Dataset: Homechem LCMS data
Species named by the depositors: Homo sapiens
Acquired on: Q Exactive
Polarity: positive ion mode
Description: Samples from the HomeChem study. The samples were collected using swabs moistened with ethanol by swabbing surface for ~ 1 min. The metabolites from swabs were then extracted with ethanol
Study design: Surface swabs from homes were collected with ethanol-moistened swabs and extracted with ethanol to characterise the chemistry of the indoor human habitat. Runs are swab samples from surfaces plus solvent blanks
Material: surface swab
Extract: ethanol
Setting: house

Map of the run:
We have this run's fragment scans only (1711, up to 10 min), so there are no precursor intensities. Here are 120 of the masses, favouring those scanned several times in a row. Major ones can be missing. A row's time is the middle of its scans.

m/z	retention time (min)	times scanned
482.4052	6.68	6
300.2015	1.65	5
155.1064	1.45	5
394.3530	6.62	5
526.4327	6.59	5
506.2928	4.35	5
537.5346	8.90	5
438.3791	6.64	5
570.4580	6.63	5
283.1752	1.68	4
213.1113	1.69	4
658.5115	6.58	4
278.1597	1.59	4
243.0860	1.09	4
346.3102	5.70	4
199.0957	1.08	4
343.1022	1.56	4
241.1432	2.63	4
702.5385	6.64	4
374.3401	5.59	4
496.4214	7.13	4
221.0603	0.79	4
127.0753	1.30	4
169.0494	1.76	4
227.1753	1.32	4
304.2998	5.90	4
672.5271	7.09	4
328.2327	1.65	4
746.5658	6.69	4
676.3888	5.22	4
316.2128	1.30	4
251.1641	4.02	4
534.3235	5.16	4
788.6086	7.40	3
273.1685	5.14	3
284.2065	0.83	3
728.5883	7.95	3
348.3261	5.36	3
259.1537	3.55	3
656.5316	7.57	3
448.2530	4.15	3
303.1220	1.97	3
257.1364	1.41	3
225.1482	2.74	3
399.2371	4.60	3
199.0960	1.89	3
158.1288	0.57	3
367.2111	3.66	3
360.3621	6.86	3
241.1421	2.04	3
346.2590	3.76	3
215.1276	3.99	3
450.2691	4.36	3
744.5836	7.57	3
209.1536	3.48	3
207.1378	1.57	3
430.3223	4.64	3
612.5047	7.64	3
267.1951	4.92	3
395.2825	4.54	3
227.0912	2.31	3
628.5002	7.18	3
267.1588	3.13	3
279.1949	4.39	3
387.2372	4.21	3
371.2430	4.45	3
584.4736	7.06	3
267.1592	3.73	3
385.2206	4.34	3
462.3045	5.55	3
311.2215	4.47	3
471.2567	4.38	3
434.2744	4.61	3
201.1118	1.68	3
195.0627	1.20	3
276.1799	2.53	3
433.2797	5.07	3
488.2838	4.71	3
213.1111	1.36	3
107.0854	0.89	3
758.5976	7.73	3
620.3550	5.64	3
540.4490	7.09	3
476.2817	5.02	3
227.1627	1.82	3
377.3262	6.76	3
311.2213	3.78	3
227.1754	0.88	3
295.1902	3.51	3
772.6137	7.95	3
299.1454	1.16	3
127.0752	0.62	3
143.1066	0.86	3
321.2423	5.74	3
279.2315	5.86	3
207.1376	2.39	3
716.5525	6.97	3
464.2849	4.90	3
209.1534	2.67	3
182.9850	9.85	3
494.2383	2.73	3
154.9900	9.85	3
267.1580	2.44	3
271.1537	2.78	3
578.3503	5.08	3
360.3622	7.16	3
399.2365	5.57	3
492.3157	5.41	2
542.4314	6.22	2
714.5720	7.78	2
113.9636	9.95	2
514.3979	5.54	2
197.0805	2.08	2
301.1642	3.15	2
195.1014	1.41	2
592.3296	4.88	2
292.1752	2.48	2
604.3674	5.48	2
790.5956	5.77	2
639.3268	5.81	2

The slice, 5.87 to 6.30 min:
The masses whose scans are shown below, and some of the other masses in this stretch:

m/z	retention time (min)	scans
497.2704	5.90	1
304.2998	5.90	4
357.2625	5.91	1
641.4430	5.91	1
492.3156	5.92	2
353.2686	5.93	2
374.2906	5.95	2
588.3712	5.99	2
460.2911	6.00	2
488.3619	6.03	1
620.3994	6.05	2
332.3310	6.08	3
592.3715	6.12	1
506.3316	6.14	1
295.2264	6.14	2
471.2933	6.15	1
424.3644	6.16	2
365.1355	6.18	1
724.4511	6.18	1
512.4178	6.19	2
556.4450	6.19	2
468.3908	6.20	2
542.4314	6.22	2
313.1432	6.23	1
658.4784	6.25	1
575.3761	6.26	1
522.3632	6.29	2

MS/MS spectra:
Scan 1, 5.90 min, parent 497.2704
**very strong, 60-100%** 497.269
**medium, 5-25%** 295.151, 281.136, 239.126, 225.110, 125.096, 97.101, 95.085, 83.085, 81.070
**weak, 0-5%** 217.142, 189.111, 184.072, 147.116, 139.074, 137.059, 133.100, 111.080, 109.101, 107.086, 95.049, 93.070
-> C24H42NaO9+; most likely C24H42O9 as [M+Na]+. No structure assigned. Confidence 0.81.
Peaks: 497.269 C24H42NaO9+ precursor | 295.151 C14H24NaO5+ | 281.136 C13H22NaO5+ | 239.126 C11H20NaO4+ | 225.110 C10H18NaO4+ | 189.111 C9H17O4+ | 137.059 C8H9O2+ | 133.100 C10H13+ | 111.080 C7H11O+ | 109.101 C8H13+ | 107.086 C8H11+ | 97.101 C7H13+ | 95.085 C7H11+ | 95.049 C6H7O+ | 93.070 C7H9+ | 83.085 C6H11+ | 81.070 C6H9+

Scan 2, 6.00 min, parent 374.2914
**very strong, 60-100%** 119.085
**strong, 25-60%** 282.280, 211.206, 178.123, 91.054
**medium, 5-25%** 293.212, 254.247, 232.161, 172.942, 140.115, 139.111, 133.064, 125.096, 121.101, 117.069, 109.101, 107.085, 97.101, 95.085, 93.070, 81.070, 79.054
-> Low-mass fragments fit 121.101 C9H13+, 119.085 C9H11+, 117.069 C9H9+, 109.101 C8H13+, 107.085 C8H11+, 97.101 C7H13+, 95.085 C7H11+, 93.070 C7H9+, 91.054 C7H7+, 81.070 C6H9+, 79.054 C6H7+. Often a marker: 91.054 (benzyl or tropylium); isomers are possible.

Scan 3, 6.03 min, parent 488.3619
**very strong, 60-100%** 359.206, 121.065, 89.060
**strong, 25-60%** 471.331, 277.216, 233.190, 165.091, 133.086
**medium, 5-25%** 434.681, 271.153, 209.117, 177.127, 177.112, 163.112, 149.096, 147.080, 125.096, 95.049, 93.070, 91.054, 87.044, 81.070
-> Low-mass fragments fit 163.112 C11H15O+, 149.096 C10H13O+, 133.086 C6H13O3+, 121.065 C8H9O+, 95.049 C6H7O+, 93.070 C7H9+, 91.054 C7H7+, 89.060 C4H9O2+, 87.044 C4H7O2+, 81.070 C6H9+. Often a marker: 133.086 (polyethylene glycol unit), 89.060 (polyethylene glycol unit); isomers are possible.

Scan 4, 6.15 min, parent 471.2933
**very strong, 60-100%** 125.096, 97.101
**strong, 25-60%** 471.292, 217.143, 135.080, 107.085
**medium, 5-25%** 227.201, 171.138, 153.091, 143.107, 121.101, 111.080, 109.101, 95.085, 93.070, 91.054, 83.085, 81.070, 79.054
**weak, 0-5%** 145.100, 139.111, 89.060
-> Ion formula probably C25H43O8+. This ion alone may not settle the call. Confidence 0.74.
Peaks: 471.292 C25H43O8+ precursor | 227.201 C14H27O2+ | 217.143 C11H21O4+ | 171.138 C10H19O2+ | 153.091 C9H13O2+ | 145.100 C11H13+ | 143.107 C8H15O2+ | 139.111 C9H15O+ | 121.101 C9H13+ | 111.080 C7H11O+ | 109.101 C8H13+ | 107.085 C8H11+ | 97.101 C7H13+ | 95.085 C7H11+ | 93.070 C7H9+ | 91.054 C7H7+ | 89.060 C4H9O2+ | 83.085 C6H11+ | 81.070 C6H9+ | 79.054 C6H7+

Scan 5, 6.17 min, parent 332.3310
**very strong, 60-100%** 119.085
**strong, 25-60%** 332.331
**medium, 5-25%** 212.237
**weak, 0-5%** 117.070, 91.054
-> [M]+ of C23H42N; probably dodecyl-[(4-ethylphenyl)methyl]-dimethylazanium, CCCCCCCCCCCC[N+](C)(C)Cc1ccc(CC)cc1 or a near isomer. Confidence 0.72. Likely class: Benzene and substituted derivatives.
Peaks: 332.331 C23H42N+ precursor | 212.237 C14H30N+ | 119.085 C9H11+ | 117.070 C9H9+ | 91.054 C7H7+

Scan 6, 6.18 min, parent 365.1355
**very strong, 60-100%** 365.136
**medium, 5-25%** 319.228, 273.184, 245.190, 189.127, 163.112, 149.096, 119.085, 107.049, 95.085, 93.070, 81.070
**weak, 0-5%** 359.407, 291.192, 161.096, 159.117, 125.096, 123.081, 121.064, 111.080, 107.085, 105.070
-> C20H22NaO5+; most likely C20H22O5 as [M+Na]+. No structure assigned. Confidence 0.84.
Peaks: 365.136 C20H22NaO5+ precursor | 189.127 C13H17O+ | 163.112 C11H15O+ | 161.096 C11H13O+ | 159.117 C12H15+ | 149.096 C10H13O+ | 123.081 C8H11O+ | 121.064 C8H9O+ | 119.085 C9H11+ | 111.080 C7H11O+ | 107.085 C8H11+ | 107.049 C7H7O+ | 105.070 C8H9+ | 95.085 C7H11+ | 93.070 C7H9+ | 81.070 C6H9+

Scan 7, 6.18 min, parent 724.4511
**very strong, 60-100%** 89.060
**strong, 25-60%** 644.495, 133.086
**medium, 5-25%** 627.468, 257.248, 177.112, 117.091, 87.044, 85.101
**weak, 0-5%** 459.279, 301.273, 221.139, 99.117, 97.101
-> Tentatively CCCCCCCCCCCCOCCOCCOCCOCCOCCOCCOCCOCCOCCOCCOS(=O)(=O)O or a related isomer (C32H66O14S, [M+NH4]+). Confidence 0.66. Likely class: Organic sulfuric acids and derivatives.
Peaks: 627.468 C32H67O11+ | 301.273 C18H37O3+ | 257.248 C16H33O2+ | 177.112 C8H17O4+ | 133.086 C6H13O3+ | 117.091 C6H13O2+ | 97.101 C7H13+ | 89.060 C4H9O2+ | 87.044 C4H7O2+ | 85.101 C6H13+

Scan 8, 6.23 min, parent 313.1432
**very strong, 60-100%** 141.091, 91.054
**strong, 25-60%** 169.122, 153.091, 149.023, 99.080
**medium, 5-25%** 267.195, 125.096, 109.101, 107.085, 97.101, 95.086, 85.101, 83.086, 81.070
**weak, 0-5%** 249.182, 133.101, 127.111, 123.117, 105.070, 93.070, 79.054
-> [M+H]+ of C19H20O4; probably Benzyl butyl phthalate, CCCCOC(=O)c1ccccc1C(=O)OCc1ccccc1 or a near isomer. Confidence 0.81. Likely class: Benzene and substituted derivatives.
Peaks: 153.091 C9H13O2+ | 149.023 C8H5O3+ | 141.091 C8H13O2+ | 127.111 C8H15O+ | 123.117 C9H15+ | 109.101 C8H13+ | 107.085 C8H11+ | 105.070 C8H9+ | 99.080 C6H11O+ | 97.101 C7H13+ | 95.086 C7H11+ | 91.054 C7H7+ | 85.101 C6H13+ | 83.086 C6H11+ | 81.070 C6H9+

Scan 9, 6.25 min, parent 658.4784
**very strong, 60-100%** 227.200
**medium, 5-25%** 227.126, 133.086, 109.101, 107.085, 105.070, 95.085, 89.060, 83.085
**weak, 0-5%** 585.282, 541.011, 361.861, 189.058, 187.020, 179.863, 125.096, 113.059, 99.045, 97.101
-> Low-mass fragments fit 133.086 C6H13O3+, 109.101 C8H13+, 107.085 C8H11+, 105.070 C8H9+, 95.085 C7H11+, 89.060 C4H9O2+, 83.085 C6H11+. Often a marker: 89.060 (polyethylene glycol unit); isomers are possible. Ranked ion formulas (unconfirmed): C38H64N3O6+, score 0.21.

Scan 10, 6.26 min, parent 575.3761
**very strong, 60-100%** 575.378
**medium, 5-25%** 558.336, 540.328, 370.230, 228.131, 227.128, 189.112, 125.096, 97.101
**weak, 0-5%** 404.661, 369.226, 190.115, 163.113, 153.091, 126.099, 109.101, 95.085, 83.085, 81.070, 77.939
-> [M+H]+ of C34H54O5S, probably C=C(CCC1OC(CC(C)CC)C(C)C1CS(=O)(=O)c1ccccc1)C(C)CC1CCC2OC(C)CC2(CC)O1. Confidence 0.70.
Ranked candidates for C34H54O5S [M+H]+: C=C(CCC1OC(CC(C)CC)C(C)C1CS(=O)(=O)c1ccccc1)C(C)CC1CCC2OC(C)CC2(CC)O1: 70% | other: 30%
Peaks: 575.378 C34H55O5S+ precursor | 227.128 C12H19O4+ | 189.112 C9H17O4+ | 153.091 C9H13O2+ | 109.101 C8H13+ | 97.101 C7H13+ | 95.085 C7H11+ | 83.085 C6H11+ | 81.070 C6H9+

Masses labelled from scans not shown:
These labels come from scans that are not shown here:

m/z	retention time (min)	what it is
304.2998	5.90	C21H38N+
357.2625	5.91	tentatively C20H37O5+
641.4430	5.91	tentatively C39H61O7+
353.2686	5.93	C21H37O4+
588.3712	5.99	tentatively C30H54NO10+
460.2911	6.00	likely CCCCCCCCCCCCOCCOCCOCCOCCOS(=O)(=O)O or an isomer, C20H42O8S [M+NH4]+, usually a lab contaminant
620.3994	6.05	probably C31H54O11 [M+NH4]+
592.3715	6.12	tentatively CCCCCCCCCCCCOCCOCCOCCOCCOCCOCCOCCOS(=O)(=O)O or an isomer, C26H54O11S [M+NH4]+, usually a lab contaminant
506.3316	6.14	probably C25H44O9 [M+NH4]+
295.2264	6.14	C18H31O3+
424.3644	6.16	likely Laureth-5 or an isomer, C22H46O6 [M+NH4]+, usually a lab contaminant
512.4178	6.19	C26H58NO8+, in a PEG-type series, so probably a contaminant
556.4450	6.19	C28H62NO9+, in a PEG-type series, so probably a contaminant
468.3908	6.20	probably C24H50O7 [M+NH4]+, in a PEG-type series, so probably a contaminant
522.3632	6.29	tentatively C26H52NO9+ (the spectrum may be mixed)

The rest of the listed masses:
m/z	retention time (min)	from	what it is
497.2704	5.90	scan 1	probably C24H42O9 [M+Na]+
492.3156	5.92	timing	probably [M+NH4]+ of the molecule that gives 497.2704 (C24H42O9)
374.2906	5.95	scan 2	unknown
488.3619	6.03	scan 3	unknown
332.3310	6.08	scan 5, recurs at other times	likely dodecyl-[(4-ethylphenyl)methyl]-dimethylazanium or an isomer, C23H42N [M]+, usually a lab contaminant (perhaps background, or a peak's tail)
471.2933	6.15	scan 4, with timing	probably [M+H-H2O]+ of the molecule that gives 506.3316 (C25H44O9)
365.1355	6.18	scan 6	probably C20H22O5 [M+Na]+
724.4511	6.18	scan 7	tentatively CCCCCCCCCCCCOCCOCCOCCOCCOCCOCCOCCOCCOCCOCCOS(=O)(=O)O or an isomer, C32H66O14S [M+NH4]+, usually a lab contaminant
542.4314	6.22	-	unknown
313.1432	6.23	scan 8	likely Benzyl butyl phthalate or an isomer, C19H20O4 [M+H]+, usually a lab contaminant
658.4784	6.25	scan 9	unknown
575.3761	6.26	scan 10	likely C=C(CCC1OC(CC(C)CC)C(C)C1CS(=O)(=O)c1ccccc1)C(C)CC1CCC2OC(C)CC2(CC)O1, C34H54O5S [M+H]+

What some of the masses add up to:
- At 5.90 min, 2 masses probably come from one molecule, C24H42O9: 497.2704 [M+Na]+ and 492.3156 [M+NH4]+.
- At 6.14 min, 2 masses probably come from one molecule, C25H44O9: 506.3316 [M+NH4]+ and 471.2933 [M+H-H2O]+.